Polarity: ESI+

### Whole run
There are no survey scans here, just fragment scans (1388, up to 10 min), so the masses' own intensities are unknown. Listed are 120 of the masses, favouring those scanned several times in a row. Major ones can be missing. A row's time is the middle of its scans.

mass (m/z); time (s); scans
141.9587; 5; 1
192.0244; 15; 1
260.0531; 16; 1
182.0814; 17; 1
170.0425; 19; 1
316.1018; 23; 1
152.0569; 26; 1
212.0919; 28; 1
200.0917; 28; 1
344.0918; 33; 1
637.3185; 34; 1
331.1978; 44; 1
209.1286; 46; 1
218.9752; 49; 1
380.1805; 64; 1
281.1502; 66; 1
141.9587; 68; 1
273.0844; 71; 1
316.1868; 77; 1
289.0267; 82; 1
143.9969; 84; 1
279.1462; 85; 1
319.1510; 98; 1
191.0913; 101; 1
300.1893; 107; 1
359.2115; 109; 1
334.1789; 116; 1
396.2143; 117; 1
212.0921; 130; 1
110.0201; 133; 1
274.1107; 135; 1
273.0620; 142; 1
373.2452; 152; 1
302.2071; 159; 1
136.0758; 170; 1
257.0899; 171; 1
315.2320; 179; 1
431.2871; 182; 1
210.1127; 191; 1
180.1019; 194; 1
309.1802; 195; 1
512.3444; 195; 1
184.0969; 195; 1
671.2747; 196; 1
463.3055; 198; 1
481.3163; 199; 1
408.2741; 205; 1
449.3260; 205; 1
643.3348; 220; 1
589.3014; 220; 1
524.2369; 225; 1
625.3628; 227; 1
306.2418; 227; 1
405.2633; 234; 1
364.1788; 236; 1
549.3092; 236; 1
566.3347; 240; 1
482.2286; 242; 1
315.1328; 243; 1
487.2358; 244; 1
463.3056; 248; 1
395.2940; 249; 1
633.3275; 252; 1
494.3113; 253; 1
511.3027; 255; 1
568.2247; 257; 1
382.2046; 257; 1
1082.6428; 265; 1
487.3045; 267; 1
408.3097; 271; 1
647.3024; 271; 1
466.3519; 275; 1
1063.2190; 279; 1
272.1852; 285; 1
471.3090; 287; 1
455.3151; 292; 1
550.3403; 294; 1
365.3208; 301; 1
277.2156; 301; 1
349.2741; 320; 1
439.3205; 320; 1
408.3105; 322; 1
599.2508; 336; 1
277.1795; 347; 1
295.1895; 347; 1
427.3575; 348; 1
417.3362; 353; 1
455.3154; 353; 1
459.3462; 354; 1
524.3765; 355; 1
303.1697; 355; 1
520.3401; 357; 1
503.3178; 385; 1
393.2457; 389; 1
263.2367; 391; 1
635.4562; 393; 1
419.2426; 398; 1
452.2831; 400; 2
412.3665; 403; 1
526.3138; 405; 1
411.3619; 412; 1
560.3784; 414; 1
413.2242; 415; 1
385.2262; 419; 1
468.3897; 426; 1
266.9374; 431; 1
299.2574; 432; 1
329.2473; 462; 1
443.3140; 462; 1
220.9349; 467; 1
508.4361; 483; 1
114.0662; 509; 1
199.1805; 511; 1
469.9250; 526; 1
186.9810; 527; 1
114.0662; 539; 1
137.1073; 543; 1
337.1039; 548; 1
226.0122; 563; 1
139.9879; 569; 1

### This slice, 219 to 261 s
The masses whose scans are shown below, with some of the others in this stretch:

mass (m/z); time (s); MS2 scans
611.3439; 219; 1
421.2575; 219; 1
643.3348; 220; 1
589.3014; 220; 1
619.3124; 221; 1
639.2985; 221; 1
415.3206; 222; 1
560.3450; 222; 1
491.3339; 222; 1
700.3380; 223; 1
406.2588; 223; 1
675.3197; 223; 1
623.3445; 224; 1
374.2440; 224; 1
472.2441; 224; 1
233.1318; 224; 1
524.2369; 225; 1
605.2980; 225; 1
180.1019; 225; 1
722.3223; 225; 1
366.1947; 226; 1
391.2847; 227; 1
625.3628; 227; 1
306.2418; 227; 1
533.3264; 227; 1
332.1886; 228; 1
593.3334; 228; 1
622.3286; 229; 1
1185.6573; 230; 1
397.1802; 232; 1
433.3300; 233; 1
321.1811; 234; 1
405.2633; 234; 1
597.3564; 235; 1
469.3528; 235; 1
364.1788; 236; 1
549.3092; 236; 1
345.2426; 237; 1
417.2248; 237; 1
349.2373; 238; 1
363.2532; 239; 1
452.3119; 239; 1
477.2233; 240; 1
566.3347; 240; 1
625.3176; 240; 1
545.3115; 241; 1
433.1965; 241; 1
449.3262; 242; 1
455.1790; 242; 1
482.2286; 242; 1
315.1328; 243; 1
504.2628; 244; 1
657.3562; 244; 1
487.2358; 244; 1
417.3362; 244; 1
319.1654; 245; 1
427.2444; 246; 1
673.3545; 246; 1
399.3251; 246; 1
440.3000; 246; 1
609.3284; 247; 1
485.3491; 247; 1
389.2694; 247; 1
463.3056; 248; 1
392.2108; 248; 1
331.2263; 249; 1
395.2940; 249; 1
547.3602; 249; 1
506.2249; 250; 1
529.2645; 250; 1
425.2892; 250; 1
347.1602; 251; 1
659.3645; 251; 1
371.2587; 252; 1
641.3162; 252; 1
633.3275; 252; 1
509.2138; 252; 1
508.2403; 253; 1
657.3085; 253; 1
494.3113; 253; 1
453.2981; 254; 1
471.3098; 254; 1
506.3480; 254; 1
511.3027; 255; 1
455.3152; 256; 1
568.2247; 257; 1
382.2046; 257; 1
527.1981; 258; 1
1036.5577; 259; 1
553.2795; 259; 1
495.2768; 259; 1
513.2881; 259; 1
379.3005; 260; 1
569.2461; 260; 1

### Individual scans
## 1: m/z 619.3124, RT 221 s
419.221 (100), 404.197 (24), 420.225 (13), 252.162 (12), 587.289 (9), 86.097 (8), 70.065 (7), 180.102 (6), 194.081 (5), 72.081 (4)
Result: Ion formula probably C34H43N4O7+.
Assigned peaks:
- 587.289 C33H39N4O6+ loss of CH4O
- 419.221 C27H31O4+
- 404.197 C24H26N3O3+
- 252.162 C17H20N2+•
- 194.081 C10H12NO3+
- 180.102 C10H14NO2+
- 86.097 C5H12N+
- 72.081 C4H10N+
- 70.065 C4H8N+

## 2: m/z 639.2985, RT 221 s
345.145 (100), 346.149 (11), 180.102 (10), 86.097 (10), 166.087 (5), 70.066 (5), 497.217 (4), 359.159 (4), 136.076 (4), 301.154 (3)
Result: Fragments with one fitting formula: 86.097 C5H12N+, 70.066 C4H8N+.

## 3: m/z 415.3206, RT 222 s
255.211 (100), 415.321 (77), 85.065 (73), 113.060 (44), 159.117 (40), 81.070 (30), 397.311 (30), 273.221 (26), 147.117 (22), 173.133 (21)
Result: Neutral losses: H2O to 397.311. Fragments with one fitting formula: 173.133 C13H17+, 159.117 C12H15+, 147.117 C11H15+, 85.065 C5H9O+, 81.070 C6H9+.

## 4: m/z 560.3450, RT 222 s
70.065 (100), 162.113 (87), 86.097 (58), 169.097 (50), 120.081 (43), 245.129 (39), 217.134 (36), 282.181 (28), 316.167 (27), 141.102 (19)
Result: C29H46N5O6+; most likely C29H45N5O6 as [M+H]+. No structure assigned. Class: Polypeptides.
Assigned peaks:
- 316.167 C17H22N3O3+
- 282.181 C14H24N3O3+
- 245.129 C14H17N2O2+
- 217.134 C13H17N2O+
- 169.097 C8H13N2O2+
- 162.113 C7H16NO3+
- 141.102 C7H13N2O+
- 120.081 C8H10N+
- 86.097 C5H12N+
- 70.065 C4H8N+

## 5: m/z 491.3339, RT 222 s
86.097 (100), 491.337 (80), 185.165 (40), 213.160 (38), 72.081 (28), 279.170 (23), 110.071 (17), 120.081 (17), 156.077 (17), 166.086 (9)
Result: Fragments with one fitting formula: 120.081 C8H10N+, 86.097 C5H12N+, 72.081 C4H10N+. Possible markers: 120.081 (phenylalanine immonium), 86.097 (leucine or isoleucine immonium).

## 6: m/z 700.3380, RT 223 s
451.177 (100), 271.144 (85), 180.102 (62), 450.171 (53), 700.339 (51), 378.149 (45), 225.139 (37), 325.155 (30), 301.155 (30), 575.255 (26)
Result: Unassigned.

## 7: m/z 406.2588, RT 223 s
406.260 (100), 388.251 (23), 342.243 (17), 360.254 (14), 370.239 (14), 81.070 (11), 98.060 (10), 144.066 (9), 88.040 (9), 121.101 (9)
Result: Composition C23H36NO5+; not identified further.
Assigned peaks:
- 406.260 precursor
- 370.239 C23H32NO3+ loss of 2 H2O
- 360.254 C22H34NO3+ loss of CH2O2
- 342.243 C22H32NO2+ loss of CH2O2 + H2O
- 144.066 C6H10NO3+
- 121.101 C9H13+
- 98.060 C5H8NO+
- 88.040 C3H6NO2+
- 81.070 C6H9+

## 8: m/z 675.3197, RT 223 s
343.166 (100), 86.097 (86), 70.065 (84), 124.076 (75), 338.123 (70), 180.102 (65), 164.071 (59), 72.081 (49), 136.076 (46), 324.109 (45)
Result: Fragments with one fitting formula: 136.076 C8H10NO+, 86.097 C5H12N+, 72.081 C4H10N+, 70.065 C4H8N+. Possible markers: 136.076 (tyrosine immonium), 86.097 (leucine or isoleucine immonium), 70.065 (proline immonium).

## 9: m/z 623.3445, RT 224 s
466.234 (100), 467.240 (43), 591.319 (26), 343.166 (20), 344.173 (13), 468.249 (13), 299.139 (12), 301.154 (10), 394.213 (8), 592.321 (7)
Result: Ion formula probably C34H47N4O7+.
Assigned peaks:
- 591.319 C33H43N4O6+ loss of CH4O
- 468.249 C26H34N3O5+
- 466.234 C26H32N3O5+
- 394.213 C23H28N3O3+
- 344.173 C19H24N2O4+•
- 343.166 C19H23N2O4+
- 301.154 C17H21N2O3+
- 299.139 C17H19N2O3+

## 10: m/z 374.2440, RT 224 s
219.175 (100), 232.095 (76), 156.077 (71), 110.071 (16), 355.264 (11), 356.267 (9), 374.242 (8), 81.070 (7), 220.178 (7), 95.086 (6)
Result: C21H32N3O3+; most likely C21H31N3O3 as [M+H]+. No structure assigned. A better scan would help confirm this.
Assigned peaks:
- 374.242 precursor
- 219.175 C15H23O+
- 156.077 C6H10N3O2+
- 110.071 C5H8N3+
- 95.086 C7H11+
- 81.070 C6H9+
Possible structures for C21H31N3O3 [M+H]+ (probability):
- 18% CC(C)(C)c1cc(CNC(Cc2cnc[nH]2)C(=O)O)cc(C(C)(C)C)c1O (in silico)
- 82% something else

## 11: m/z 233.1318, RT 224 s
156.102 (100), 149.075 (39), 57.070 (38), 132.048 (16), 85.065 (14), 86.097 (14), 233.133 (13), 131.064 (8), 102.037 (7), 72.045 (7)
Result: C10H21N2O2S+; most likely C10H20N2O2S as [M+H]+. No structure assigned.
Assigned peaks:
- 233.133 precursor
- 156.102 C8H14NO2+ loss of C2H7NS
- 149.075 C5H13N2OS+ loss of C5H8O
- 132.048 C5H10NOS+
- 131.064 C5H11N2S+
- 102.037 C4H8NS+
- 86.097 C5H12N+
- 85.065 C5H9O+
- 72.045 C3H6NO+
- 57.070 C4H9+
Possible structures for C10H20N2O2S [M+H]+ (probability):
- 15% CCC(C)C(=O)NCCC(=O)NCCS (in silico)
- 85% something else

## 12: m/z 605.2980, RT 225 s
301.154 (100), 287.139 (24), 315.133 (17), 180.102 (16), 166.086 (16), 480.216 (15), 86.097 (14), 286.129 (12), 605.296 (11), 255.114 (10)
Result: C33H41N4O7+; most likely C33H40N4O7 as [M+H]+. No structure assigned.
Assigned peaks:
- 605.296 precursor
- 315.133 C17H19N2O4+
- 301.154 C17H21N2O3+
- 287.139 C16H19N2O3+
- 286.129 C13H20NO6+
- 255.114 C15H15N2O2+
- 180.102 C10H14NO2+
- 166.086 C9H12NO2+
- 86.097 C5H12N+

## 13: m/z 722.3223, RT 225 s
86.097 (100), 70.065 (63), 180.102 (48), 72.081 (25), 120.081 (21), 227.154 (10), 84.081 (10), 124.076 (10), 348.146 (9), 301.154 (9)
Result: Fragments with one fitting formula: 120.081 C8H10N+, 86.097 C5H12N+, 84.081 C5H10N+, 72.081 C4H10N+, 70.065 C4H8N+. Possible markers: 120.081 (phenylalanine immonium), 86.097 (leucine or isoleucine immonium), 70.065 (proline immonium).

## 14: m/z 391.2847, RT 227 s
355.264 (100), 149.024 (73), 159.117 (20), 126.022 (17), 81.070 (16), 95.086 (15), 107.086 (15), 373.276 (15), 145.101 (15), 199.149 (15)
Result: Composition C24H39O4+; not identified further.
Assigned peaks:
- 373.276 C24H37O3+ loss of H2O
- 355.264 C24H35O2+ loss of 2 H2O
- 199.149 C15H19+
- 159.117 C12H15+
- 149.024 C8H5O3+
- 145.101 C11H13+
- 107.086 C8H11+
- 95.086 C7H11+
- 81.070 C6H9+

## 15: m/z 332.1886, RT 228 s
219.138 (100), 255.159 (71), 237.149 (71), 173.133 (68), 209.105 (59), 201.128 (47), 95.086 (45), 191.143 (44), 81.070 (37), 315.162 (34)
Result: Composition C16H30NO4S+; not identified further.
Assigned peaks:
- 315.162 C16H27O4S+ loss of NH3
- 255.159 C14H23O4+ loss of C2H7NS
- 237.149 C14H21O3+
- 219.138 C14H19O2+
- 201.128 C14H17O+
- 191.143 C13H19O+
- 173.133 C13H17+
- 95.086 C7H11+
- 81.070 C6H9+

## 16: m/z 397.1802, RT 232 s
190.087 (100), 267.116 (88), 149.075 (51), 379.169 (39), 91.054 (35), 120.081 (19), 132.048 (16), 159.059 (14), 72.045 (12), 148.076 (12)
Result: C19H29N2O5S+; most likely C19H28N2O5S as [M+H]+. No structure assigned.
Assigned peaks:
- 379.169 C19H27N2O4S+ loss of H2O
- 267.116 C13H19N2O2S+
- 190.087 C11H12NO2+
- 159.059 C6H11N2OS+
- 149.075 C5H13N2OS+
- 148.076 C9H10NO+
- 132.048 C5H10NOS+
- 120.081 C8H10N+
- 91.054 C7H7+
- 72.045 C3H6NO+
Possible structures for C19H28N2O5S [M+H]+ (probability):
- 24% CC(C)(CO)C(O)C(=O)NCCC(=O)NCCSC(=O)Cc1ccccc1 (in silico)
- 76% something else

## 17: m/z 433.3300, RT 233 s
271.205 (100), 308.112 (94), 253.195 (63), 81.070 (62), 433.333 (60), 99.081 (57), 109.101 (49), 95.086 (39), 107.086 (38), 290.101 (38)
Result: Composition C27H45O4+; not identified further.
Assigned peaks:
- 433.333 precursor
- 271.205 C19H27O+
- 109.101 C8H13+
- 107.086 C8H11+
- 99.081 C6H11O+
- 95.086 C7H11+
- 81.070 C6H9+

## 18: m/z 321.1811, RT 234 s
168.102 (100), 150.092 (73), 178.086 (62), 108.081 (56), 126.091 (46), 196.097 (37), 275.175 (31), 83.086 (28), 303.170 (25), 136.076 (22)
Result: C17H25N2O4+; most likely C17H24N2O4 as [M+H]+. No structure assigned.
Assigned peaks:
- 303.170 C17H23N2O3+ loss of H2O
- 275.175 C16H23N2O2+ loss of CH2O2
- 196.097 C10H14NO3+
- 178.086 C10H12NO2+
- 168.102 C9H14NO2+
- 150.092 C9H12NO+
- 136.076 C8H10NO+
- 126.091 C7H12NO+
- 108.081 C7H10N+
- 83.086 C6H11+

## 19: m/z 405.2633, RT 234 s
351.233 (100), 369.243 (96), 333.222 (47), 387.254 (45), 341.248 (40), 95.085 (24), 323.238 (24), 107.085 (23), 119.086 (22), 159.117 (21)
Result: C24H37O5+; most likely C24H36O5 as [M+H]+. No structure assigned. Class: Steroids and steroid derivatives.
Assigned peaks:
- 387.254 C24H35O4+ loss of H2O
- 369.243 C24H33O3+ loss of 2 H2O
- 351.233 C24H31O2+ loss of 3 H2O
- 341.248 C23H33O2+ loss of CH2O2 + H2O
- 333.222 C24H29O+
- 323.238 C23H31O+
- 159.117 C12H15+
- 119.086 C9H11+
- 107.085 C8H11+
- 95.085 C7H11+
Possible structures for C24H36O5 [M+H]+ (probability):
- 15% 12alpha-hydroxy-3,7-diketocholanic acid, CC(CCC(=O)O)C1CCC2C3C(=O)CC4CC(=O)CCC4(C)C3CC(O)C12C
- 9% 3alpha,12alpha-Dihydroxy-6-oxo-5beta-chol-7-en-24-oic Acid, CC(CCC(=O)O)C1CCC2C3=CC(=O)C4CC(O)CCC4(C)C3CC(O)C21C
- 4% 6,7-diketolithocholic acid, CC(CCC(=O)O)C1CCC2C3C(=O)C(=O)C4CC(O)CCC4(C)C3CCC12C
- 4% 3alpha-Hydroxy-1,7-dioxo-5beta-cholan-24-oic Acid, CC(CCC(=O)O)C1CCC2C3C(=O)CC4CC(O)CC(=O)C4(C)C3CCC12C
- 3% 2beta,3beta-Dihydroxy-6-oxo-5alpha-chol-7-en-24-oic acid, CC(CCC(=O)O)C1CCC2C3=CC(=O)C4CC(O)C(O)CC4(C)C3CCC21C
- 65% something else

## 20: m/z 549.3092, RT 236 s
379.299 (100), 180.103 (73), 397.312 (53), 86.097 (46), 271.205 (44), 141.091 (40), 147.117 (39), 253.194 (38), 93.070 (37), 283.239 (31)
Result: Fragments with one fitting formula: 147.117 C11H15+, 93.070 C7H9+, 86.097 C5H12N+. Possible markers: 86.097 (leucine or isoleucine immonium).

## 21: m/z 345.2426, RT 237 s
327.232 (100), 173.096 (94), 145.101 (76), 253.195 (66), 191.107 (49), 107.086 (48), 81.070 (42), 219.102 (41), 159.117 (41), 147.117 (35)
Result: Composition C22H33O3+; not identified further.
Assigned peaks:
- 327.232 C22H31O2+ loss of H2O
- 253.195 C19H25+ loss of C3H8O3
- 219.102 C13H15O3+
- 191.107 C12H15O2+
- 173.096 C12H13O+
- 159.117 C12H15+
- 147.117 C11H15+
- 145.101 C11H13+
- 107.086 C8H11+
- 81.070 C6H9+

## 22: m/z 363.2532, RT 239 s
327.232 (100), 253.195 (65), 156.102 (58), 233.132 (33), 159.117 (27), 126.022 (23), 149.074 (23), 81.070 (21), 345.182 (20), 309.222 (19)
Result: Composition C22H35O4+; not identified further.
Assigned peaks:
- 327.232 C22H31O2+ loss of 2 H2O
- 309.222 C22H29O+ loss of 3 H2O
- 253.195 C19H25+
- 159.117 C12H15+
- 81.070 C6H9+
Possible structures for C22H34O4 [M+H]+ (probability):
- 11% CC1C(=O)OC2CC3C4CCC5CC(O)C(O)CC5(C)C4CCC3(C)C21
- 6% CC(C(=O)O)C1CCC2C3CCC4CC(O)CCC4(C)C3C(=O)CC12C
- 83% something else

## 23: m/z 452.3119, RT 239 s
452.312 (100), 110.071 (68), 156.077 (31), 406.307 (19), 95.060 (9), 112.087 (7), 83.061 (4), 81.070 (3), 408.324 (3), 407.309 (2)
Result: C24H42N3O5+; most likely C24H41N3O5 as [M+H]+. No structure assigned.
Assigned peaks:
- 452.312 precursor
- 406.307 C23H40N3O3+ loss of CH2O2
- 156.077 C6H10N3O2+
- 112.087 C5H10N3+
- 110.071 C5H8N3+
- 95.060 C5H7N2+
- 83.061 C4H7N2+
- 81.070 C6H9+
Possible structures for C24H41N3O5 [M+H]+ (probability):
- 9% O=C(O)CCCCCCCCCCCCCCCCC(=O)NC(Cc1cnc[nH]1)C(=O)O (in silico)
- 5% O=C(CCCCCCCC1OC1CCCCCCCCO)NC(Cc1cnc[nH]1)C(=O)O (in silico)
- 86% something else

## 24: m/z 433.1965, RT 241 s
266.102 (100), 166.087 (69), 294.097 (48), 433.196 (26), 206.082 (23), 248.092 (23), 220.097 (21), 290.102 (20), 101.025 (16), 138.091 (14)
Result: Composition C22H29N2O7+; not identified further.
Assigned peaks:
- 433.196 precursor
- 294.097 C14H16NO6+
- 290.102 C15H16NO5+
- 266.102 C13H16NO5+
- 248.092 C13H14NO4+
- 220.097 C12H14NO3+
- 206.082 C11H12NO3+
- 166.087 C9H12NO2+
- 138.091 C8H12NO+

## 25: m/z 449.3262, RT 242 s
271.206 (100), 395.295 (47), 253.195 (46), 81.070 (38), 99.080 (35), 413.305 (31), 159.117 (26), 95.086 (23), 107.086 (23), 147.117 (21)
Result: C27H45O5+; most likely C27H44O5 as [M+H]+. No structure assigned. Class: Steroids and steroid derivatives.
Assigned peaks:
- 413.305 C27H41O3+ loss of 2 H2O
- 395.295 C27H39O2+ loss of 3 H2O
- 271.206 C19H27O+
- 159.117 C12H15+
- 147.117 C11H15+
- 107.086 C8H11+
- 99.080 C6H11O+
- 95.086 C7H11+
- 81.070 C6H9+

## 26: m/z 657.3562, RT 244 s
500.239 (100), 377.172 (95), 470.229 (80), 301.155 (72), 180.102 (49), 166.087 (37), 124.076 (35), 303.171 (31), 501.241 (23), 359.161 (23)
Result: Not annotated.

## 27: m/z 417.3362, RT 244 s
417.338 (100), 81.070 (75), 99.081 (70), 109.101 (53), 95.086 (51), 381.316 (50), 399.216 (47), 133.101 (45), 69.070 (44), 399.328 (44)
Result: Composition C27H45O3+; not identified further.
Assigned peaks:
- 417.338 precursor
- 399.328 C27H43O2+ loss of H2O
- 381.316 C27H41O+ loss of 2 H2O
- 133.101 C10H13+
- 109.101 C8H13+
- 99.081 C6H11O+
- 95.086 C7H11+
- 81.070 C6H9+
- 69.070 C5H9+

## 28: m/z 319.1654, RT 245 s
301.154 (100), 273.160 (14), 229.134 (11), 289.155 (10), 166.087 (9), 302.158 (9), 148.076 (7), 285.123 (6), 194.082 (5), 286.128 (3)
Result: C17H23N2O4+; most likely C17H22N2O4 as [M+H]+. No structure assigned.
Assigned peaks:
- 301.154 C17H21N2O3+ loss of H2O
- 289.155 C16H21N2O3+ loss of CH2O
- 285.123 C16H17N2O3+
- 273.160 C16H21N2O2+ loss of CH2O2
- 229.134 C14H17N2O+ loss of C3H6O3
- 194.082 C10H12NO3+
- 166.087 C9H12NO2+
- 148.076 C9H10NO+

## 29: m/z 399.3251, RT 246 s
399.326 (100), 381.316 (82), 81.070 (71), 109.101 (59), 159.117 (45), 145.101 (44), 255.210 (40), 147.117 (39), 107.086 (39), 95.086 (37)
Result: Composition C27H43O2+; not identified further. Class: Steroids and steroid derivatives.
Assigned peaks:
- 399.326 precursor
- 381.316 C27H41O+ loss of H2O
- 255.210 C19H27+
- 159.117 C12H15+
- 147.117 C11H15+
- 145.101 C11H13+
- 109.101 C8H13+
- 107.086 C8H11+
- 95.086 C7H11+
- 81.070 C6H9+

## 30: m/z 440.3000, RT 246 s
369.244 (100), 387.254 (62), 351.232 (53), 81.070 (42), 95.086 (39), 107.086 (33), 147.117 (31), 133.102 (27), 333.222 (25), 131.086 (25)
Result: C24H42NO6+; most likely C24H38O6 as [M+NH4]+. No structure assigned.
Assigned peaks:
- 387.254 C24H35O4+ loss of 2 H2O + NH3
- 369.244 C24H33O3+
- 351.232 C24H31O2+
- 147.117 C11H15+
- 133.102 C10H13+
- 131.086 C10H11+
- 107.086 C8H11+
- 95.086 C7H11+
- 81.070 C6H9+

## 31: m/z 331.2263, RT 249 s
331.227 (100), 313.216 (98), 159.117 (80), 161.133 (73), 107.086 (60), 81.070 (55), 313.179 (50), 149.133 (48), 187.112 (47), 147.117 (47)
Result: Composition C21H31O3+; not identified further. Class: Steroids and steroid derivatives.
Assigned peaks:
- 331.227 precursor
- 313.216 C21H29O2+ loss of H2O
- 187.112 C13H15O+
- 161.133 C12H17+
- 159.117 C12H15+
- 149.133 C11H17+
- 147.117 C11H15+
- 107.086 C8H11+
- 81.070 C6H9+
Possible structures (probability):
- 20% CC12CCC(O)CC1CCC1C2C(O)CC2(C)C1CCC2(O)C(=O)CO as [M+H-2H2O]+
- 3% CC12CCC(O)CC1CCC1C2CCC2(C)C1CC1OC12C(=O)CO as [M+H-H2O]+
- 3% CC12CCC3C(CCC4CC(O)CCC43C)C1=CC=C2C(=O)CO as [M+H]+ (in silico)
- 74% something else

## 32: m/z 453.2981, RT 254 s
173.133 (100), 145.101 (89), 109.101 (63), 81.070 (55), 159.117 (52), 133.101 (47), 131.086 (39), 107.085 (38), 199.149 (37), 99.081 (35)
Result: Fragments with one fitting formula: 173.133 C13H17+, 159.117 C12H15+, 145.101 C11H13+, 133.101 C10H13+, 131.086 C10H11+, 109.101 C8H13+, 107.085 C8H11+, 81.070 C6H9+. Candidate ion formulas, none certain: C29H41O4+ 0.33.

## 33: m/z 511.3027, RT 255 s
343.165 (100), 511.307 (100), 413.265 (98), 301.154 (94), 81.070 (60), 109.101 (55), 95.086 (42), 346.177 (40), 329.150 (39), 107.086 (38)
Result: Fragments with one fitting formula: 109.101 C8H13+, 107.086 C8H11+, 95.086 C7H11+, 81.070 C6H9+.

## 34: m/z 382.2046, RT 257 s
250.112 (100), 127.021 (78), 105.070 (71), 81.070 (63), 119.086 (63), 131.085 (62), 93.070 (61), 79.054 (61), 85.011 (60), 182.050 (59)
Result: Ion formula probably C20H32NO4S+.
Assigned peaks:
- 250.112 C10H20NO4S+
- 131.085 C10H11+
- 127.021 C6H7OS+
- 119.086 C9H11+
- 105.070 C8H9+
- 93.070 C7H9+
- 85.011 C4H5S+
- 81.070 C6H9+
- 79.054 C6H7+

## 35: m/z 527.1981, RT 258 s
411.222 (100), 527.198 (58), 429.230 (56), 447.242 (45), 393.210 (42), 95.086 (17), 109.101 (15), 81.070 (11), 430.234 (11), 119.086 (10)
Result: Level 4: C24H28FN8O3S+.
Assigned peaks:
- 527.198 precursor
- 447.242 C24H28FN8+ loss of SO3
- 119.086 C9H11+
- 109.101 C8H13+
- 95.086 C7H11+
- 81.070 C6H9+

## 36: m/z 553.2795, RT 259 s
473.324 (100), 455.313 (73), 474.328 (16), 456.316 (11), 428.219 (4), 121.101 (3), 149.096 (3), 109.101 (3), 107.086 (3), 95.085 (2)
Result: C27H46NaO8S+; most likely C27H46O8S as [M+Na]+. No structure assigned.
Assigned peaks:
- 473.324 C27H46NaO5+ loss of SO3
- 455.313 C27H44NaO4+ loss of H2O4S

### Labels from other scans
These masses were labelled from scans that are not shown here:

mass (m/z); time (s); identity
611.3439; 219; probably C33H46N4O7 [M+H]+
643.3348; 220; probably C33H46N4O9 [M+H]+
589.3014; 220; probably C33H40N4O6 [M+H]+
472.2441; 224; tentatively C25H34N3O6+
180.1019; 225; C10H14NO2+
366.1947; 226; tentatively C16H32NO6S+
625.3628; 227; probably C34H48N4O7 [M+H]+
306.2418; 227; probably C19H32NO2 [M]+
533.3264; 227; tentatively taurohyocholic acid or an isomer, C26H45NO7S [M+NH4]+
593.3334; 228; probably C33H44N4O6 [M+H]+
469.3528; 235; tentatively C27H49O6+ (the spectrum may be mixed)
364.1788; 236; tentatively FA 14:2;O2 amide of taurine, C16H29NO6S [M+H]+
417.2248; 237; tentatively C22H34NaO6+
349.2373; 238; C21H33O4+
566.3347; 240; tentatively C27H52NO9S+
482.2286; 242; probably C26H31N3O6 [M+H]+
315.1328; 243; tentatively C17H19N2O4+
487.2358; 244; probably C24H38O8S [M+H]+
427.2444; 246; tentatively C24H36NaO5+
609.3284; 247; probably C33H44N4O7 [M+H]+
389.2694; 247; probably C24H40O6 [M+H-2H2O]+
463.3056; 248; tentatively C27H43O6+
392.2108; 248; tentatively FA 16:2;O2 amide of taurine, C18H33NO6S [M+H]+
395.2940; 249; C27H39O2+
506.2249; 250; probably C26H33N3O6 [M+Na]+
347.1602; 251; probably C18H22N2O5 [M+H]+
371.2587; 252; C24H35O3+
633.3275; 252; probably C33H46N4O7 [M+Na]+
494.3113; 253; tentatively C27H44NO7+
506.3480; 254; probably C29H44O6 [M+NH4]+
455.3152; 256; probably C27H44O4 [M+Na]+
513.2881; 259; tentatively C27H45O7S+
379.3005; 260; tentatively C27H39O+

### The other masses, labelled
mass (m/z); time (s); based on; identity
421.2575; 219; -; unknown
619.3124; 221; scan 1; tentatively C34H43N4O7+
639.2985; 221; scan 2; unknown
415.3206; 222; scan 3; unknown
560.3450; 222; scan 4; probably C29H45N5O6 [M+H]+
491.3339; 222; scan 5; unknown
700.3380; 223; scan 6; unknown
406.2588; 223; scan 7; C23H36NO5+
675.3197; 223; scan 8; unknown
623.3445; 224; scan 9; tentatively C34H47N4O7+
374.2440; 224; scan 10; probably C21H31N3O3 [M+H]+
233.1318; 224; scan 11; probably C10H20N2O2S [M+H]+
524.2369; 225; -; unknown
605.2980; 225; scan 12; probably C33H40N4O7 [M+H]+
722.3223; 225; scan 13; unknown
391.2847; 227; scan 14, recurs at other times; C24H39O4+ (perhaps background, or a peak's tail)
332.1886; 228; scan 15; C16H30NO4S+
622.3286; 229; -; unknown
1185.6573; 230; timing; probably [2M+H]+ of the molecule that gives 593.3334 (C33H44N4O6)
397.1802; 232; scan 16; probably C19H28N2O5S [M+H]+
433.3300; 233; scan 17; C27H45O4+
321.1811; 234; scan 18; probably C17H24N2O4 [M+H]+
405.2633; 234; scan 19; probably C24H36O5 [M+H]+
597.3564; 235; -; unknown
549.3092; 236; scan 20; unknown
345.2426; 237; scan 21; C22H33O3+
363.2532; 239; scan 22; C22H35O4+
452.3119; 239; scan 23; probably C24H41N3O5 [M+H]+
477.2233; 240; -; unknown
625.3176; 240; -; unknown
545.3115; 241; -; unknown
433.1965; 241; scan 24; C22H29N2O7+
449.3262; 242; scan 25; probably C27H44O5 [M+H]+
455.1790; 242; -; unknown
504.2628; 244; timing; probably [M+NH4]+ of the molecule that gives 487.2358 (C24H38O8S)
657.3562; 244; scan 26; unknown
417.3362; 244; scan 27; C27H45O3+
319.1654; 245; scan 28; probably C17H22N2O4 [M+H]+
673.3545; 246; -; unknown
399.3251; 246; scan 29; C27H43O2+
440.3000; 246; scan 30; probably C24H38O6 [M+NH4]+
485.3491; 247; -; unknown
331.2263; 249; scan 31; C21H31O3+
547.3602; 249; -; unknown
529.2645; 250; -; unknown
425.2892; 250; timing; probably [M+H]+ of the molecule that gives 389.2694 (C24H40O6)
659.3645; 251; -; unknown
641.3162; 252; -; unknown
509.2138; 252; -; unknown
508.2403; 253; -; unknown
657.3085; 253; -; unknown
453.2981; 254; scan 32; unknown
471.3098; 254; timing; probably [M+H-H2O]+ of the molecule that gives 506.3480 (C29H44O6)
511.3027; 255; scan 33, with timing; probably [M+Na]+ of the molecule that gives 506.3480 (C29H44O6)
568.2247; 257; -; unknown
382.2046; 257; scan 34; tentatively C20H32NO4S+
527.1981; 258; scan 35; C24H28FN8O3S+
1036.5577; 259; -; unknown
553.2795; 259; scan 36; probably C27H46O8S [M+Na]+
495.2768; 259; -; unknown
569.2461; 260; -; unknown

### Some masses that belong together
- At 228 s, 2 masses probably come from one molecule, C33H44N4O6: 593.3334 [M+H]+ and 1185.6573 [2M+H]+.
- At 244 s, 2 masses probably come from one molecule, C24H38O8S: 487.2358 [M+H]+ and 504.2628 [M+NH4]+.
- At 247 s, 2 masses probably come from one molecule, C24H40O6: 389.2694 [M+H-2H2O]+ and 425.2892 [M+H]+.
- At 254 s, 3 masses probably come from one molecule, C29H44O6: 506.3480 [M+NH4]+, 511.3027 [M+Na]+ and 471.3098 [M+H-H2O]+.